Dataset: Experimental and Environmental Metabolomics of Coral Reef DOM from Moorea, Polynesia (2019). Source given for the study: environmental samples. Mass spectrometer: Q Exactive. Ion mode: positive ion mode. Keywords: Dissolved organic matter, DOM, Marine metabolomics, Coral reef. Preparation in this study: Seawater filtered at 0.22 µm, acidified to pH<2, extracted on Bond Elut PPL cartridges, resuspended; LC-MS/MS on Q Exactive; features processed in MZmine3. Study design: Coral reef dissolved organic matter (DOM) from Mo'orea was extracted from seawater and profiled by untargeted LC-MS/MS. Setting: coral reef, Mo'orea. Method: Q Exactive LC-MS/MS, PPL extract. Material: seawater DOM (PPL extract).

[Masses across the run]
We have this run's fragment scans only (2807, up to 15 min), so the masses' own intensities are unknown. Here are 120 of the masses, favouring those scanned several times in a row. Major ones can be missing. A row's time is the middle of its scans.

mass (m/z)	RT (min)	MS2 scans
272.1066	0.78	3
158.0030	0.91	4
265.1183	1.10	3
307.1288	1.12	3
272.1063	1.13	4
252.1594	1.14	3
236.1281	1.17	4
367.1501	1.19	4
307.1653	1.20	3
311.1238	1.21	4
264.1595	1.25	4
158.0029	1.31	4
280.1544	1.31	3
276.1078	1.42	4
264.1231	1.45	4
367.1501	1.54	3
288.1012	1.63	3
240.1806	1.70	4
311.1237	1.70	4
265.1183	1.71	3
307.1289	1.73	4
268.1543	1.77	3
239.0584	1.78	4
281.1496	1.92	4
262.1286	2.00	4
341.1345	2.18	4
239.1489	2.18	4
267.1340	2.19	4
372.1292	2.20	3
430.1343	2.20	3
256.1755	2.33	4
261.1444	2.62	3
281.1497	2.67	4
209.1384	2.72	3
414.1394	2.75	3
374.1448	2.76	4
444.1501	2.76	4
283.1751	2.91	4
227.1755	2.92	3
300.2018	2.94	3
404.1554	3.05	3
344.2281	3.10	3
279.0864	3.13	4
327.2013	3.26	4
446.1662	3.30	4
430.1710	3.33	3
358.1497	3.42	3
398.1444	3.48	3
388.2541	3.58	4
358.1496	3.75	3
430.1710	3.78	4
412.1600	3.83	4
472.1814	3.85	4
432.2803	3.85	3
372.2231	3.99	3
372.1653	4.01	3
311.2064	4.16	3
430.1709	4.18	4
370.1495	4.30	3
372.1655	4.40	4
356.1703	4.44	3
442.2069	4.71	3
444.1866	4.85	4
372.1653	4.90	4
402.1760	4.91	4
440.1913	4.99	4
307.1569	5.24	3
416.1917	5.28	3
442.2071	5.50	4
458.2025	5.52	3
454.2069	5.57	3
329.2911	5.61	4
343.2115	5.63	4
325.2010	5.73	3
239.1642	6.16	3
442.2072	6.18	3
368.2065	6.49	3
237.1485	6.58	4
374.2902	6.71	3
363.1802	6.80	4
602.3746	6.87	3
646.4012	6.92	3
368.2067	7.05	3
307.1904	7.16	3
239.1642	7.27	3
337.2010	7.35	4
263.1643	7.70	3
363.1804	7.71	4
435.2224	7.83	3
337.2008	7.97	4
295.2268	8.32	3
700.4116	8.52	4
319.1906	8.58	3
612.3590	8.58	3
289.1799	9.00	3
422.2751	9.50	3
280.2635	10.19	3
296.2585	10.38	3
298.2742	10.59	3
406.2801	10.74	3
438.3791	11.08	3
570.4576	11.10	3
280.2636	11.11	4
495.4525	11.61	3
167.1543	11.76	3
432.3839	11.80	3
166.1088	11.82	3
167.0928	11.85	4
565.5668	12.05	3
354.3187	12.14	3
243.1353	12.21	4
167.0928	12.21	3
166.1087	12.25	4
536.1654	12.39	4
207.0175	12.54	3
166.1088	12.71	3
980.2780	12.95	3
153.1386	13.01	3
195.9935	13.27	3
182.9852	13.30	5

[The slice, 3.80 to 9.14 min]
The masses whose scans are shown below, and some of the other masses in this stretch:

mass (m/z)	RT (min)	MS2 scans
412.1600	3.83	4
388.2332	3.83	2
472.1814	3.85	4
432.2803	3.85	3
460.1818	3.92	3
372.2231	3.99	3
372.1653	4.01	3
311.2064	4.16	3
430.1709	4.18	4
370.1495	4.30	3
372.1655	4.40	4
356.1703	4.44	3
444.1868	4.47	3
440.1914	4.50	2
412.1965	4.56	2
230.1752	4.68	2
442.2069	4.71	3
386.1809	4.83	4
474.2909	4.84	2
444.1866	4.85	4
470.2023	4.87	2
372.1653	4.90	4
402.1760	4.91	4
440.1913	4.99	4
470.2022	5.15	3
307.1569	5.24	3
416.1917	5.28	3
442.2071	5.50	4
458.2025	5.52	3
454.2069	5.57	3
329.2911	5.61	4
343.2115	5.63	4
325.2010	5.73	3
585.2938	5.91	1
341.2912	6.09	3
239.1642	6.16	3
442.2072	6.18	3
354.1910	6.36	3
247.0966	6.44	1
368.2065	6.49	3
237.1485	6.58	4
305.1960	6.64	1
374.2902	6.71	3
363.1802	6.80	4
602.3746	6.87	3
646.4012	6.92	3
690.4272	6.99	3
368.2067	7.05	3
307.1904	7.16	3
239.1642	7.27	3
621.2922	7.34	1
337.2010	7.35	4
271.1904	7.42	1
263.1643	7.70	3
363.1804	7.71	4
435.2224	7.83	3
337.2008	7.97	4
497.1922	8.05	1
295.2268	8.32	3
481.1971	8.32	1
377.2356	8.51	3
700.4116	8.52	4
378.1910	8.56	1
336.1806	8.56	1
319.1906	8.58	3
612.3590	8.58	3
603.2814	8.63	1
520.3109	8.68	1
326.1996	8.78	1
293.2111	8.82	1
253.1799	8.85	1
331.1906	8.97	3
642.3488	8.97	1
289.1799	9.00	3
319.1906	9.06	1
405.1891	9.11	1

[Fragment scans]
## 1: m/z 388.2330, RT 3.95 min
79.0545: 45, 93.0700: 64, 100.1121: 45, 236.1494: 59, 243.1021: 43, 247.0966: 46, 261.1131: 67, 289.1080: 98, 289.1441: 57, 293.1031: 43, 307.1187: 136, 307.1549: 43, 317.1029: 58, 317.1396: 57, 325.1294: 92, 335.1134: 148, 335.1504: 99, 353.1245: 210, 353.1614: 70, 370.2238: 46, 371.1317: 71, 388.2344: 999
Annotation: Fragments with one fitting formula: 100.1121 C6H14N+, 93.0700 C7H9+, 79.0545 C6H7+.

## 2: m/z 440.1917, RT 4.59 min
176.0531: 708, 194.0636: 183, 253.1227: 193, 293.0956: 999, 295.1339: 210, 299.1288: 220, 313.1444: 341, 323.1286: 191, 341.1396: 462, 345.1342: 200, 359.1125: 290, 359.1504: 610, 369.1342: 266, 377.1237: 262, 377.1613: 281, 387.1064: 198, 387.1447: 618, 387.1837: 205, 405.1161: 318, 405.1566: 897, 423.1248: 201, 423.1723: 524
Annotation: Composition C21H30NO9+; not identified further. This scan alone may not settle the call.

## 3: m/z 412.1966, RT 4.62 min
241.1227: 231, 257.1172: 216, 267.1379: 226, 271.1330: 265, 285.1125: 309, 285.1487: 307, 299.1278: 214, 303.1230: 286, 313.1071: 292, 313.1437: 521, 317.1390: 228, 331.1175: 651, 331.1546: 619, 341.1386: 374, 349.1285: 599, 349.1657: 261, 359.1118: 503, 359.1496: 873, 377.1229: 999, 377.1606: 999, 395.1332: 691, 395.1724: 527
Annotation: C20H30NO8+; most likely C20H26O8 as [M+NH4]+. No structure assigned.
Fragment ions:
- m/z 377.1606 C20H25O7+ (H2O + NH3 lost)
- m/z 359.1496 C20H23O6+ (2 H2O + NH3 lost)
- m/z 349.1657 C19H25O6+ (CH5NO2 lost)
- m/z 349.1285 C18H21O7+
- m/z 341.1386 C20H21O5+
- m/z 331.1546 C19H23O5+
- m/z 331.1175 C18H19O6+
- m/z 317.1390 C18H21O5+
- m/z 313.1437 C19H21O4+
- m/z 313.1071 C18H17O5+
- m/z 303.1230 C17H19O5+
- m/z 299.1278 C18H19O4+
- m/z 285.1487 C18H21O3+
- m/z 285.1125 C17H17O4+
- m/z 271.1330 C17H19O3+
- m/z 267.1379 C18H19O2+

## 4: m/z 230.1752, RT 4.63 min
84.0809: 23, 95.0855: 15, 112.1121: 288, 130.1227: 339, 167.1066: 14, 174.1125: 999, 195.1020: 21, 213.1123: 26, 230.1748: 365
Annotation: Likely Icaridin, CCC(C)OC(=O)N1CCCCC1CCO (C12H23NO3, [M+H]+). Likely class: Piperidines.
Fragment ions:
- m/z 230.1748 C12H24NO3+ (precursor)
- m/z 174.1125 C8H16NO3+ (piece *OC(=O)N1CCCCC1CCO)
- m/z 130.1227 C7H16NO+ (piece *N1CCCCC1CCO)
- m/z 112.1121 C7H14N+ (C5H10O3 lost)
Ranked candidates for C12H23NO3 [M+H]+:
- Icaridin, CCC(C)OC(=O)N1CCCCC1CCO 81%
- not listed 19%

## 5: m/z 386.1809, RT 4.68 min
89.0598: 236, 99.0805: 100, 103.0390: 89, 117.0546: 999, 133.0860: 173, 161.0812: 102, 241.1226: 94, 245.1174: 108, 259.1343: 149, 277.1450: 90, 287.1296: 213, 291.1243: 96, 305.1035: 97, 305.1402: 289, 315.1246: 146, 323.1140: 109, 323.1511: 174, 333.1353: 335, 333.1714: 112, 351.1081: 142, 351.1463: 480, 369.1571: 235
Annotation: C18H28NO8+; most likely C18H24O8 as [M+NH4]+. No structure assigned.

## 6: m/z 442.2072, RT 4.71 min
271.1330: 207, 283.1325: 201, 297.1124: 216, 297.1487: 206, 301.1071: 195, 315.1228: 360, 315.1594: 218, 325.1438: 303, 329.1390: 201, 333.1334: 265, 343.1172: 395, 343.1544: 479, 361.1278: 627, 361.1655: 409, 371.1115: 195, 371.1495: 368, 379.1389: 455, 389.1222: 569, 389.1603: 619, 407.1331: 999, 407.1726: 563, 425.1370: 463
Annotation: C21H32NO9+; most likely C21H28O9 as [M+NH4]+. No structure assigned.
Fragment ions:
- m/z 389.1603 C21H25O7+ (2 H2O + NH3 lost)
- m/z 379.1389 C19H23O8+
- m/z 371.1495 C21H23O6+
- m/z 361.1655 C20H25O6+
- m/z 361.1278 C19H21O7+
- m/z 343.1544 C20H23O5+
- m/z 343.1172 C19H19O6+
- m/z 333.1334 C18H21O6+
- m/z 329.1390 C19H21O5+
- m/z 325.1438 C20H21O4+
- m/z 315.1594 C19H23O4+
- m/z 315.1228 C18H19O5+
- m/z 297.1487 C19H21O3+
- m/z 297.1124 C18H17O4+
- m/z 283.1325 C18H19O3+

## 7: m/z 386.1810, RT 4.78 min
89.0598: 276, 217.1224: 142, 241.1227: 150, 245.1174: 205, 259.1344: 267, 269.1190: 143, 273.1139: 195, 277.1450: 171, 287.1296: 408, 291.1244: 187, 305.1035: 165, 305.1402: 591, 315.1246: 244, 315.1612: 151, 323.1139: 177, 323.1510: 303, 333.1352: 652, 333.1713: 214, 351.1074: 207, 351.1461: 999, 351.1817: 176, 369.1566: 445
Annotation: Composition C18H28NO8+; not identified further. This scan alone may not settle the call.

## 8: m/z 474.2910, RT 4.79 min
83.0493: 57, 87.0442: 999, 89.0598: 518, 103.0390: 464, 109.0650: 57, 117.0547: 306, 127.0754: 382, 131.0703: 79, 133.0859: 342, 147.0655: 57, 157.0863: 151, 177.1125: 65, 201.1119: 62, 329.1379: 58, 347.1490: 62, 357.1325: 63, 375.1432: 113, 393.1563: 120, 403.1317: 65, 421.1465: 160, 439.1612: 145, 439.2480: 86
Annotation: C20H44NO11+; most likely C20H40O11 as [M+NH4]+. No structure assigned. This scan alone may not settle the call.
Fragment ions:
- m/z 201.1119 C10H17O4+
- m/z 177.1125 C8H17O4+
- m/z 157.0863 C8H13O3+
- m/z 147.0655 C6H11O4+
- m/z 133.0859 C6H13O3+
- m/z 131.0703 C6H11O3+
- m/z 127.0754 C7H11O2+
- m/z 117.0547 C5H9O3+
- m/z 109.0650 C7H9O+
- m/z 103.0390 C4H7O3+
- m/z 89.0598 C4H9O2+
- m/z 87.0442 C4H7O2+
- m/z 83.0493 C5H7O+

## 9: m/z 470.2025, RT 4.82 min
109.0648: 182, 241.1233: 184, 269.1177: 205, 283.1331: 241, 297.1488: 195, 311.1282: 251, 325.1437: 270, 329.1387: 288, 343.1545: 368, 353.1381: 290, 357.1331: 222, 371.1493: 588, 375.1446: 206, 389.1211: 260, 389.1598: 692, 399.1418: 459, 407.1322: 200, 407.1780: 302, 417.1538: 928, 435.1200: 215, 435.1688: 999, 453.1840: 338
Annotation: Composition C22H32NO10+; not identified further.
Fragment ions:
- m/z 417.1538 C22H25O8+ (2 H2O + NH3 lost)
- m/z 407.1780 C17H29NO10+•
- m/z 389.1598 C21H25O7+
- m/z 375.1446 C20H23O7+
- m/z 371.1493 C21H23O6+
- m/z 357.1331 C20H21O6+
- m/z 353.1381 C21H21O5+
- m/z 343.1545 C20H23O5+
- m/z 329.1387 C19H21O5+
- m/z 325.1437 C20H21O4+
- m/z 311.1282 C19H19O4+
- m/z 297.1488 C19H21O3+
- m/z 241.1233 C16H17O2+
- m/z 109.0648 C7H9O+

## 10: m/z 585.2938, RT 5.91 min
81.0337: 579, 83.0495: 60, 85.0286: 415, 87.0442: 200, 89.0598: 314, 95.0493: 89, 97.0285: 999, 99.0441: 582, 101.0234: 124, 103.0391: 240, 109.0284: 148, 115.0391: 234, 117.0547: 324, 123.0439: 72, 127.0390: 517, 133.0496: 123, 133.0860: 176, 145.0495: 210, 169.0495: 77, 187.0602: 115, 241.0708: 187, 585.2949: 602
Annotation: Fragments with one fitting formula: 169.0495 C8H9O4+, 145.0495 C6H9O4+, 133.0860 C6H13O3+, 133.0496 C5H9O4+, 127.0390 C6H7O3+, 123.0439 C7H7O2+, 117.0547 C5H9O3+, 115.0391 C5H7O3+, 109.0284 C6H5O2+, 103.0391 C4H7O3+, 101.0234 C4H5O3+, 99.0441 C5H7O2+, 97.0285 C5H5O2+, 95.0493 C6H7O+, 89.0598 C4H9O2+, 87.0442 C4H7O2+, 85.0286 C4H5O2+, 83.0495 C5H7O+, 81.0337 C5H5O+. Commonly read as 133.0860 (polyethylene glycol unit), 89.0598 (polyethylene glycol unit), though other structures fit.

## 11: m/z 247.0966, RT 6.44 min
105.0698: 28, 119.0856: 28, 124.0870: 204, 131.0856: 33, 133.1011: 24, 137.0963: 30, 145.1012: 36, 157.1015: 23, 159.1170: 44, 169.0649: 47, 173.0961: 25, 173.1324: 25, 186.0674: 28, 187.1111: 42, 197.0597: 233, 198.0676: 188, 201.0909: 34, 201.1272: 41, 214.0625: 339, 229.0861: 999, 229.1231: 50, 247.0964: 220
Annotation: Tentative composition C14H15O4+. The call may need more than this one scan.
Fragment ions:
- m/z 247.0964 C14H15O4+ (precursor)
- m/z 229.0861 C14H13O3+ (H2O lost)
- m/z 214.0625 C13H10O3+•
- m/z 198.0676 C13H10O2+•
- m/z 197.0597 C13H9O2+
- m/z 169.0649 C12H9O+ (C2H6O3 lost)
- m/z 159.1170 C12H15+ (C2O4 lost)

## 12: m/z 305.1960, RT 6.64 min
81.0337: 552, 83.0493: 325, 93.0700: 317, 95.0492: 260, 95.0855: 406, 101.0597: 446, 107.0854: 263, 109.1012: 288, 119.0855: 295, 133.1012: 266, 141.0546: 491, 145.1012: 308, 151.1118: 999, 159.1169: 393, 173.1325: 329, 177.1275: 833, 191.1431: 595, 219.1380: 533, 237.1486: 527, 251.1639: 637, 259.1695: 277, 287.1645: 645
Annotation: C15H29O6+; most likely C15H28O6 as [M+H]+. No structure assigned.
Fragment ions:
- m/z 251.1639 C15H23O3+ (3 H2O lost)
- m/z 237.1486 C14H21O3+
- m/z 219.1380 C14H19O2+
- m/z 191.1431 C13H19O+
- m/z 177.1275 C12H17O+
- m/z 173.1325 C13H17+
- m/z 159.1169 C12H15+
- m/z 151.1118 C10H15O+
- m/z 145.1012 C11H13+
- m/z 141.0546 C7H9O3+
- m/z 133.1012 C10H13+
- m/z 119.0855 C9H11+
- m/z 109.1012 C8H13+ (C7H16O6 lost)
- m/z 107.0854 C8H11+
- m/z 101.0597 C5H9O2+
- m/z 95.0855 C7H11+
- m/z 95.0492 C6H7O+
- m/z 93.0700 C7H9+
- m/z 83.0493 C5H7O+
- m/z 81.0337 C5H5O+

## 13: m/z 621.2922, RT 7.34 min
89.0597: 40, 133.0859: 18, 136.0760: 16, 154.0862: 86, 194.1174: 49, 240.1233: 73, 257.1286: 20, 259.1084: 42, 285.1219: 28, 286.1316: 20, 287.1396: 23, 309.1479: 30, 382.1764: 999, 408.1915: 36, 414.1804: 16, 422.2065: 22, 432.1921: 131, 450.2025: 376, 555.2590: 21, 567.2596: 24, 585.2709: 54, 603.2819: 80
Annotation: Tentative formulas, best first: C33H41N4O8+, score 0.39. Fragments with one fitting formula: 154.0862 C8H12NO2+.

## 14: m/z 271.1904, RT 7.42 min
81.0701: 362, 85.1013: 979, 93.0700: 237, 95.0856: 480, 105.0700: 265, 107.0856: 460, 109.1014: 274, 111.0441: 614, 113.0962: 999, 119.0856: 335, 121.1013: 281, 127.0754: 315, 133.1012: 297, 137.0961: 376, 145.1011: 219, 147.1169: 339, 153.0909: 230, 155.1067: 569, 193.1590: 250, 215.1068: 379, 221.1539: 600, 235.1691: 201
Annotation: Tentative formulas, best first: C15H27O4+, score 0.84. Top candidate: [M+H]+ of C15H26O4. Under C15H27O4+: fragment formulas: 235.1691 C15H23O2+, 221.1539 C14H21O2+, 193.1590 C13H21O+, 155.1067 C9H15O2+, 153.0909 C9H13O2+, 147.1169 C11H15+, 145.1011 C11H13+, 137.0961 C9H13O+, 133.1012 C10H13+, 127.0754 C7H11O2+, 121.1013 C9H13+, 119.0856 C9H11+, 113.0962 C7H13O+, 111.0441 C6H7O2+, 109.1014 C8H13+, 107.0856 C8H11+, 105.0700 C8H9+, 95.0856 C7H11+, 93.0700 C7H9+, 85.1013 C6H13+, 81.0701 C6H9+. Losses from the precursor: 2 H2O to 235.1691.

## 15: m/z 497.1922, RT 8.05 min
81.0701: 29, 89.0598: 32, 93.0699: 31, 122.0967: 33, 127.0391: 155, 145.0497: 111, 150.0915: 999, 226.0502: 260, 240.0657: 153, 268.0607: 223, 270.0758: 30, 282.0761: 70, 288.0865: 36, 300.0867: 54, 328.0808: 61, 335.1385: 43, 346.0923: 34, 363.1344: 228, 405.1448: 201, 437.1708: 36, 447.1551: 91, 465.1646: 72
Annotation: C26H29N2O8+; most likely C26H28N2O8 as [M+H]+. No structure assigned.
Fragment ions:
- m/z 465.1646 C25H25N2O7+ (CH4O lost)
- m/z 447.1551 C25H23N2O6+
- m/z 405.1448 C23H21N2O5+ (C3H8O3 lost)
- m/z 363.1344 C21H19N2O4+ (C5H10O4 lost)
- m/z 335.1385 C20H19N2O3+ (C6H10O5 lost)
- m/z 328.0808 C17H14NO6+ (C9H15NO2 lost)
- m/z 300.0867 C16H14NO5+ (C10H15NO3 lost)
- m/z 282.0761 C16H12NO4+
- m/z 268.0607 C15H10NO4+
- m/z 240.0657 C14H10NO3+
- m/z 226.0502 C13H8NO3+
- m/z 150.0915 C9H12NO+
- m/z 145.0497 C6H9O4+
- m/z 127.0391 C6H7O3+

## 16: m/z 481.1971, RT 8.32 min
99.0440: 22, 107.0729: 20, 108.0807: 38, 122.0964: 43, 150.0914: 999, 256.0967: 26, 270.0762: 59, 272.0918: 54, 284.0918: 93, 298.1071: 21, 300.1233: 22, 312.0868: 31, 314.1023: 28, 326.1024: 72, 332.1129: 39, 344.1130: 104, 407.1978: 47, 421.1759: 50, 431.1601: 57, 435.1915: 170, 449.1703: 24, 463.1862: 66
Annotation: C26H29N2O7+; most likely C26H28N2O7 as [M+H]+. No structure assigned.
Fragment ions:
- m/z 463.1862 C26H27N2O6+ (H2O lost)
- m/z 435.1915 C25H27N2O5+ (CH2O2 lost)
- m/z 431.1601 C25H23N2O5+
- m/z 421.1759 C24H25N2O5+ (C2H4O2 lost)
- m/z 407.1978 C24H27N2O4+ (C2H2O3 lost)
- m/z 344.1130 C18H18NO6+ (C8H11NO lost)
- m/z 326.1024 C18H16NO5+ (C8H13NO2 lost)
- m/z 284.0918 C16H14NO4+ (C10H15NO3 lost)
- m/z 272.0918 C15H14NO4+
- m/z 270.0762 C15H12NO4+
- m/z 150.0914 C9H12NO+
- m/z 122.0964 C8H12N+

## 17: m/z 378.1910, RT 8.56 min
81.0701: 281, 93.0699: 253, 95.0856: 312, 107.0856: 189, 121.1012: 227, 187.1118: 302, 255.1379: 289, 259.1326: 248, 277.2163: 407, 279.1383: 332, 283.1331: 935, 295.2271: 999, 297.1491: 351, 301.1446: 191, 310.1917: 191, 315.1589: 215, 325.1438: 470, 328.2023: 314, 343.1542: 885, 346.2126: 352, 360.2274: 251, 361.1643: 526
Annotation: C20H28NO6+; most likely C20H24O6 as [M+NH4]+. No structure assigned.
Fragment ions:
- m/z 361.1643 C20H25O6+ (NH3 lost)
- m/z 343.1542 C20H23O5+ (H2O + NH3 lost)
- m/z 325.1438 C20H21O4+ (2 H2O + NH3 lost)
- m/z 315.1589 C19H23O4+ (CH5NO2 lost)
- m/z 301.1446 C18H21O4+ (C2H7NO2 lost)
- m/z 297.1491 C19H21O3+
- m/z 283.1331 C18H19O3+
- m/z 279.1383 C19H19O2+
- m/z 259.1326 C16H19O3+ (C4H9NO3 lost)
- m/z 255.1379 C17H19O2+ (C3H9NO4 lost)
- m/z 187.1118 C13H15O+ (C7H13NO5 lost)
- m/z 121.1012 C9H13+
- m/z 107.0856 C8H11+
- m/z 95.0856 C7H11+
- m/z 93.0699 C7H9+
- m/z 81.0701 C6H9+

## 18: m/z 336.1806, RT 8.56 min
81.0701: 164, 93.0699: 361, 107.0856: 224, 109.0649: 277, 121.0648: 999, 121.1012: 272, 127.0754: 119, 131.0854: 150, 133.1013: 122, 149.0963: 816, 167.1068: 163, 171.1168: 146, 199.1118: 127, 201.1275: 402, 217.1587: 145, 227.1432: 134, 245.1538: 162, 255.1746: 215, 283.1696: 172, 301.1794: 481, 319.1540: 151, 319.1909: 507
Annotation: Tentative composition C18H26NO5+.
Fragment ions:
- m/z 319.1540 C18H23O5+ (NH3 lost)
- m/z 245.1538 C16H21O2+ (C2H5NO3 lost)
- m/z 227.1432 C16H19O+ (C2H7NO4 lost)
- m/z 217.1587 C15H21O+ (C3H5NO4 lost)
- m/z 201.1275 C14H17O+ (C4H9NO4 lost)
- m/z 199.1118 C14H15O+ (C4H11NO4 lost)
- m/z 171.1168 C13H15+ (C5H11NO5 lost)
- m/z 167.1068 C10H15O2+ (C8H11NO3 lost)
- m/z 149.0963 C10H13O+ (C8H13NO4 lost)
- m/z 133.1013 C10H13+
- m/z 131.0854 C10H11+
- m/z 127.0754 C7H11O2+
- m/z 121.1012 C9H13+
- m/z 121.0648 C8H9O+
- m/z 109.0649 C7H9O+
- m/z 107.0856 C8H11+
- m/z 93.0699 C7H9+
- m/z 81.0701 C6H9+

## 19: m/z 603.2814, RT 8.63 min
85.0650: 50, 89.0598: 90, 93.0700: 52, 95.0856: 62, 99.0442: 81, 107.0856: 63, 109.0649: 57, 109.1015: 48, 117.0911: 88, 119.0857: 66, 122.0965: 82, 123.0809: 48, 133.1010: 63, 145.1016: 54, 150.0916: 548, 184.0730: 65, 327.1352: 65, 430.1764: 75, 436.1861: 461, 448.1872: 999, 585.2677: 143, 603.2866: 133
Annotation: C33H39N4O7+; most likely C33H38N4O7 as [M+H]+. No structure assigned.
Fragment ions:
- m/z 603.2866 C33H39N4O7+ (precursor)
- m/z 448.1872 C25H26N3O5+ (C8H13NO2 lost)
- m/z 436.1861 C24H26N3O5+ (C9H13NO2 lost)
- m/z 430.1764 C25H24N3O4+ (C8H15NO3 lost)
- m/z 150.0916 C9H12NO+
- m/z 145.1016 C11H13+
- m/z 133.1010 C10H13+
- m/z 123.0809 C8H11O+
- m/z 122.0965 C8H12N+
- m/z 119.0857 C9H11+
- m/z 117.0911 C6H13O2+
- m/z 109.1015 C8H13+
- m/z 109.0649 C7H9O+
- m/z 107.0856 C8H11+
- m/z 99.0442 C5H7O2+
- m/z 95.0856 C7H11+
- m/z 93.0700 C7H9+
- m/z 85.0650 C5H9O+
Ranked candidates for C33H38N4O7 [M+H]+:
- CCc1c(Cc2[nH]c3c(c2C)C(=O)CC3=C2N=C(C=C3NC(=O)C(C(O)CO)=C3C)C(C)C2CCC(=O)O)[nH]c(C=O)c1C (in silico) 15%
- not listed 85%

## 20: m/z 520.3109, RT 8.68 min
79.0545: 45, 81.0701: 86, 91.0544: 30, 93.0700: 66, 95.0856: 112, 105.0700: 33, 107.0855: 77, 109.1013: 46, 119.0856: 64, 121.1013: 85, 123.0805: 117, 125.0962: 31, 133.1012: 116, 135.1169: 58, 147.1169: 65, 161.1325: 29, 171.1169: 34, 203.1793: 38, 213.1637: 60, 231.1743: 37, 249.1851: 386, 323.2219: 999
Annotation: C25H46NO10+; most likely C25H42O10 as [M+NH4]+. No structure assigned.
Fragment ions:
- m/z 323.2219 C19H31O4+ (C6H15NO6 lost)
- m/z 249.1851 C16H25O2+
- m/z 213.1637 C16H21+
- m/z 147.1169 C11H15+
- m/z 135.1169 C10H15+
- m/z 133.1012 C10H13+
- m/z 123.0805 C8H11O+
- m/z 121.1013 C9H13+
- m/z 119.0856 C9H11+
- m/z 109.1013 C8H13+
- m/z 107.0855 C8H11+
- m/z 95.0856 C7H11+
- m/z 93.0700 C7H9+
- m/z 81.0701 C6H9+
- m/z 79.0545 C6H7+

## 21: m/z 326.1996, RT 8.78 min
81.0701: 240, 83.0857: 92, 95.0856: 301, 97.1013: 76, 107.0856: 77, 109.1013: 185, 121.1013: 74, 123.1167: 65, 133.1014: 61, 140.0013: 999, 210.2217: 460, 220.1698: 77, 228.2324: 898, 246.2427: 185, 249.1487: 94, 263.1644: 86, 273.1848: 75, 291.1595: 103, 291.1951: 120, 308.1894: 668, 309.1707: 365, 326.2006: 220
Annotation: C14H32NO5S+; most likely C14H31NO5S as [M+H]+. No structure assigned.
Fragment ions:
- m/z 326.2006 C14H32NO5S+ (precursor)
- m/z 308.1894 C14H30NO4S+ (H2O lost)
- m/z 246.2427 C14H32NO2+ (SO3 lost)
- m/z 228.2324 C14H30NO+ (H2O4S lost)
- m/z 220.1698 C14H22NO+
- m/z 140.0013 C2H6NO4S+ (C12H26O lost)
- m/z 133.1014 C10H13+
- m/z 123.1167 C9H15+
- m/z 121.1013 C9H13+
- m/z 109.1013 C8H13+
- m/z 107.0856 C8H11+
- m/z 97.1013 C7H13+
- m/z 95.0856 C7H11+
- m/z 83.0857 C6H11+
- m/z 81.0701 C6H9+
Ranked candidates for C14H31NO5S [M+H]+:
- CCCCCCCCCCCC(O)C(N)COS(=O)(=O)O (in silico) 14%
- not listed 86%

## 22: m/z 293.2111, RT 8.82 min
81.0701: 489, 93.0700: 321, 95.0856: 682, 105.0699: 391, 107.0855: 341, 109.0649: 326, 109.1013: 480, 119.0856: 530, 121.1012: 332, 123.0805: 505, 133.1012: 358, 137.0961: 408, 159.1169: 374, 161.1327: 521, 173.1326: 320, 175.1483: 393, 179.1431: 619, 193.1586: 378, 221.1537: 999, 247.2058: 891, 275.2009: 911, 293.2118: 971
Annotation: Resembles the [M+H-H2O]+ spectrum of Walleminone (C=C1CC(O)C(O)C(C)C(=O)CC2C1CC2(C)C, m/z 235.1693); the precursor differs by +C3H6O. Ion formula C18H29O3+. Treat the relationship as a lead only.
Fragment ions:
- m/z 293.2118 C18H29O3+ (precursor)
- m/z 275.2009 C18H27O2+ (H2O lost)
- m/z 247.2058 C17H27O+ (CH2O2 lost)
- m/z 221.1537 C14H21O2+ (C4H8O lost)
- m/z 193.1586 C13H21O+ (C5H8O2 lost)
- m/z 179.1431 C12H19O+ (C6H10O2 lost)
- m/z 175.1483 C13H19+ (C5H10O3 lost)
- m/z 173.1326 C13H17+ (C5H12O3 lost)
- m/z 161.1327 C12H17+ (C6H12O3 lost)
- m/z 159.1169 C12H15+ (C6H14O3 lost)
- m/z 137.0961 C9H13O+ (C9H16O2 lost)
- m/z 133.1012 C10H13+ (C8H16O3 lost)
- m/z 123.0805 C8H11O+ (C10H18O2 lost)
- m/z 121.1012 C9H13+ (C9H16O3 lost)
- m/z 119.0856 C9H11+ (C9H18O3 lost)
- m/z 109.1013 C8H13+ (C10H16O3 lost)
- m/z 109.0649 C7H9O+ (C11H20O2 lost)
- m/z 107.0855 C8H11+ (C10H18O3 lost)
- m/z 105.0699 C8H9+ (C10H20O3 lost)
- m/z 95.0856 C7H11+ (C11H18O3 lost)
- m/z 93.0700 C7H9+
- m/z 81.0701 C6H9+

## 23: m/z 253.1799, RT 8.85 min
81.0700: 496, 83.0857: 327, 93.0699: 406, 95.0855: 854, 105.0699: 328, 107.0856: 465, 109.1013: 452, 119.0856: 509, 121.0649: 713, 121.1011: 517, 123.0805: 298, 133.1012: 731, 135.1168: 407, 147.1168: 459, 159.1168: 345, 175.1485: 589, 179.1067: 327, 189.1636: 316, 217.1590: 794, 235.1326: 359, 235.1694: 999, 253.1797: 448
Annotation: C15H24O3, [M+H]+: 7-methylidene-10-oxo-4-propan-2-ylundec-5-enoic acid or an isomer (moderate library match). C=C(C=CC(CCC(=O)O)C(C)C)CCC(C)=O The isomer ilicic acid (C=C(C(=O)O)C1CCC2(C)CCCC(C)(O)C2C1) fits about as well.
Fragment ions:
- m/z 253.1797 C15H25O3+ (precursor)
- m/z 235.1694 C15H23O2+ (H2O lost)
- m/z 217.1590 C15H21O+ (2 H2O lost)
- m/z 189.1636 C14H21+ (CH2O2 + H2O lost)
- m/z 179.1067 C11H15O2+ (C4H10O lost)
- m/z 175.1485 C13H19+ (C2H6O3 lost)
- m/z 159.1168 C12H15+
- m/z 147.1168 C11H15+ (C4H10O3 lost)
- m/z 135.1168 C10H15+ (C5H10O3 lost)
- m/z 133.1012 C10H13+ (C5H12O3 lost)
- m/z 123.0805 C8H11O+ (C7H14O2 lost)
- m/z 121.1011 C9H13+ (C6H12O3 lost)
- m/z 121.0649 C8H9O+ (C7H16O2 lost)
- m/z 119.0856 C9H11+ (C6H14O3 lost)
- m/z 109.1013 C8H13+ (C7H12O3 lost)
- m/z 107.0856 C8H11+ (C7H14O3 lost)
- m/z 105.0699 C8H9+ (C7H16O3 lost)
- m/z 95.0855 C7H11+ (C8H14O3 lost)
- m/z 93.0699 C7H9+ (C8H16O3 lost)
- m/z 83.0857 C6H11+ (C9H14O3 lost)
- m/z 81.0700 C6H9+ (C9H16O3 lost)

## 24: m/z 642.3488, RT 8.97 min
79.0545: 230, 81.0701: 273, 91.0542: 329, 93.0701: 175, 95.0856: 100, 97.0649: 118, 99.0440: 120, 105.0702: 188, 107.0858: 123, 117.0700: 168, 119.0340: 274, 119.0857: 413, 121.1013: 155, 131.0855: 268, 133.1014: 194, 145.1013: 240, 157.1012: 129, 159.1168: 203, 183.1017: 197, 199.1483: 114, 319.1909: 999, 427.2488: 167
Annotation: Tentative composition C32H52NO12+.
Fragment ions:
- m/z 319.1909 C19H27O4+
- m/z 199.1483 C15H19+
- m/z 183.1017 C10H15O3+
- m/z 159.1168 C12H15+
- m/z 157.1012 C12H13+
- m/z 145.1013 C11H13+
- m/z 133.1014 C10H13+
- m/z 131.0855 C10H11+
- m/z 121.1013 C9H13+
- m/z 119.0857 C9H11+
- m/z 119.0340 C4H7O4+
- m/z 117.0700 C9H9+
- m/z 107.0858 C8H11+
- m/z 105.0702 C8H9+
- m/z 99.0440 C5H7O2+
- m/z 97.0649 C6H9O+
- m/z 95.0856 C7H11+
- m/z 93.0701 C7H9+
- m/z 91.0542 C7H7+
- m/z 81.0701 C6H9+
- m/z 79.0545 C6H7+

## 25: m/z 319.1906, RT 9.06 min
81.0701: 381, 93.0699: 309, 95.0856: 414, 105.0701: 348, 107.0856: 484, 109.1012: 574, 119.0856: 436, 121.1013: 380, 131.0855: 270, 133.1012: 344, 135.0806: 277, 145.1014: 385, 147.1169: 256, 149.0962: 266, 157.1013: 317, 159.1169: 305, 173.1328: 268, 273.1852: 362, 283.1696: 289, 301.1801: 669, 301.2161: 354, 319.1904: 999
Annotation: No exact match. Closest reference: 12,15-dihydroxy-7-methyl-8-oxabicyclo[11.3.0]hexadeca-2,10-dien-9-one, CC1CCCC=CC2CC(O)CC2C(O)C=CC(=O)O1 ([M+H-H2O]+ 263.1642), shifted by +56.0262 (+C3H4O). That gives C19H27O4+. The formula is firmer than the structure.
Fragment ions:
- m/z 319.1904 C19H27O4+ (precursor)
- m/z 301.1801 C19H25O3+ (H2O lost)
- m/z 283.1696 C19H23O2+ (2 H2O lost)
- m/z 273.1852 C18H25O2+ (CH2O2 lost)
- m/z 173.1328 C13H17+ (C6H10O4 lost)
- m/z 159.1169 C12H15+ (C7H12O4 lost)
- m/z 157.1013 C12H13+ (C7H14O4 lost)
- m/z 149.0962 C10H13O+ (C9H14O3 lost)
- m/z 147.1169 C11H15+ (C8H12O4 lost)
- m/z 145.1014 C11H13+ (C8H14O4 lost)
- m/z 135.0806 C9H11O+ (C10H16O3 lost)
- m/z 133.1012 C10H13+ (C9H14O4 lost)
- m/z 131.0855 C10H11+ (C9H16O4 lost)
- m/z 121.1013 C9H13+ (C10H14O4 lost)
- m/z 119.0856 C9H11+
- m/z 109.1012 C8H13+
- m/z 107.0856 C8H11+
- m/z 105.0701 C8H9+
- m/z 95.0856 C7H11+
- m/z 93.0699 C7H9+
- m/z 81.0701 C6H9+

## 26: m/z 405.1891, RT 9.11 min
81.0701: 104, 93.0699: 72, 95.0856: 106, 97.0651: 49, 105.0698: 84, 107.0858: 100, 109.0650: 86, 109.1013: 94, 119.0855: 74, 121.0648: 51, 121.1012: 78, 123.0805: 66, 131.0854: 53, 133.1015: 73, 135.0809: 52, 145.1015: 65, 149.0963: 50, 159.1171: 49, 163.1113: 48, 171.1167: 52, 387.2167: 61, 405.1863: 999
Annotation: C20H30NaO7+ fits the precursor's mass; [M+Na]+ of C20H30O7. Structure not assigned.
Fragment ions:
- m/z 405.1863 C20H30NaO7+ (precursor)
- m/z 171.1167 C13H15+
- m/z 163.1113 C11H15O+
- m/z 159.1171 C12H15+
- m/z 149.0963 C10H13O+
- m/z 145.1015 C11H13+
- m/z 135.0809 C9H11O+
- m/z 133.1015 C10H13+
- m/z 131.0854 C10H11+
- m/z 123.0805 C8H11O+
- m/z 121.1012 C9H13+
- m/z 121.0648 C8H9O+
- m/z 119.0855 C9H11+
- m/z 109.1013 C8H13+
- m/z 109.0650 C7H9O+
- m/z 107.0858 C8H11+
- m/z 105.0698 C8H9+
- m/z 97.0651 C6H9O+
- m/z 95.0856 C7H11+
- m/z 93.0699 C7H9+
- m/z 81.0701 C6H9+

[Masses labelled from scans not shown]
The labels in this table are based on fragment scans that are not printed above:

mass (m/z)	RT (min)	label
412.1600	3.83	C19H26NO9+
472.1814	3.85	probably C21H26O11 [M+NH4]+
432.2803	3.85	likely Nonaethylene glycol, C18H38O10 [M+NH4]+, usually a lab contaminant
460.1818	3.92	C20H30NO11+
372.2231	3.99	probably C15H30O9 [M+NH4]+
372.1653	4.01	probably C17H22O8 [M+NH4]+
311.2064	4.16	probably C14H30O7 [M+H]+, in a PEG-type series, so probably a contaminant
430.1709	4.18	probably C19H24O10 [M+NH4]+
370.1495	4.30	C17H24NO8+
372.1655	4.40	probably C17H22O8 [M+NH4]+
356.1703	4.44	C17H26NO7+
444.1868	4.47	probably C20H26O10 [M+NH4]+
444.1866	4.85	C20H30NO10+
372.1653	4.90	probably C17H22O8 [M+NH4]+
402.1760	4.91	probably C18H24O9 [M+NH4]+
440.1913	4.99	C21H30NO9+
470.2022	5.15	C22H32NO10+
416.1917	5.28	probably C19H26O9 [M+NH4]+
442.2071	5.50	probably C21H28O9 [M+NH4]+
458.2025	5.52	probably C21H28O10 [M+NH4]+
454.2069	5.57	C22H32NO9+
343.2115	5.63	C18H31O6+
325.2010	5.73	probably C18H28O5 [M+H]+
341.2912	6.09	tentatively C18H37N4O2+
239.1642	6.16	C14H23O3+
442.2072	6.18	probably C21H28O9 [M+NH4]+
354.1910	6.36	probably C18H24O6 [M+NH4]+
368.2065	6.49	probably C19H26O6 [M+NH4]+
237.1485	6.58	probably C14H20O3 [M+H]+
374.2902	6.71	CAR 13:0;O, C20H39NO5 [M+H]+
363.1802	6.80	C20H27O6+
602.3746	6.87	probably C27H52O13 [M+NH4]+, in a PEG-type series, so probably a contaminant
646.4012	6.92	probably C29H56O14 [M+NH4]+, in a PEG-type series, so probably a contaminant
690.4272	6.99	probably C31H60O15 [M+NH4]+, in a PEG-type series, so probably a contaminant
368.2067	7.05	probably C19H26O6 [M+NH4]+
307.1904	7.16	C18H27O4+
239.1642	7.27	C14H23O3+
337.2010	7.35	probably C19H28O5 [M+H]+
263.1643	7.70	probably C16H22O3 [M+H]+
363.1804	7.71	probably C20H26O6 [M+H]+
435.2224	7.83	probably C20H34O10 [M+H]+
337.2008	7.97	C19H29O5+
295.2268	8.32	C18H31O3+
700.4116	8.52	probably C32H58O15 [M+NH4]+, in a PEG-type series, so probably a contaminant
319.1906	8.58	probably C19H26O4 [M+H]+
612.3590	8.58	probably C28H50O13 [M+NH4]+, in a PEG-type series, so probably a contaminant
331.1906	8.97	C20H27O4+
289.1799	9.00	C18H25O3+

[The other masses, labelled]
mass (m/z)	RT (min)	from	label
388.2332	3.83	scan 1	unknown
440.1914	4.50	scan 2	probably C21H30NO9+
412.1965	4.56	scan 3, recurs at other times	probably C20H26O8 [M+NH4]+ (perhaps background, or a peak's tail)
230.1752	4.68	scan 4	likely Icaridin, C12H23NO3 [M+H]+
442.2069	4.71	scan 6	probably C21H28O9 [M+NH4]+
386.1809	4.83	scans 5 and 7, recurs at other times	probably C18H24O8 [M+NH4]+ (perhaps background, or a peak's tail)
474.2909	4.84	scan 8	probably C20H40O11 [M+NH4]+, in a PEG-type series, so probably a contaminant
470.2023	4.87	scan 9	C22H32NO10+
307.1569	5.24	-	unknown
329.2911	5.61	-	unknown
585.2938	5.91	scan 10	unknown
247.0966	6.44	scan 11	tentatively C14H15O4+
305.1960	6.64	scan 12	probably C15H28O6 [M+H]+
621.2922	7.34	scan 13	unknown
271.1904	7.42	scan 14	unknown
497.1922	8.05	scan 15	probably C26H28N2O8 [M+H]+
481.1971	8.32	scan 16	probably C26H28N2O7 [M+H]+
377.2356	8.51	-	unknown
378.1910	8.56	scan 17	probably C20H24O6 [M+NH4]+
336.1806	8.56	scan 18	tentatively C18H26NO5+
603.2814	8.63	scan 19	probably C33H38N4O7 [M+H]+
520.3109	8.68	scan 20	probably C25H42O10 [M+NH4]+
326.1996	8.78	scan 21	probably C14H31NO5S [M+H]+
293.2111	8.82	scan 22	C18H29O3+
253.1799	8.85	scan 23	tentatively 7-methylidene-10-oxo-4-propan-2-ylundec-5-enoic acid or an isomer, C15H24O3 [M+H]+
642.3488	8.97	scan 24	tentatively C32H52NO12+
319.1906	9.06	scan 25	C19H27O4+
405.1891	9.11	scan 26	probably C20H30O7 [M+Na]+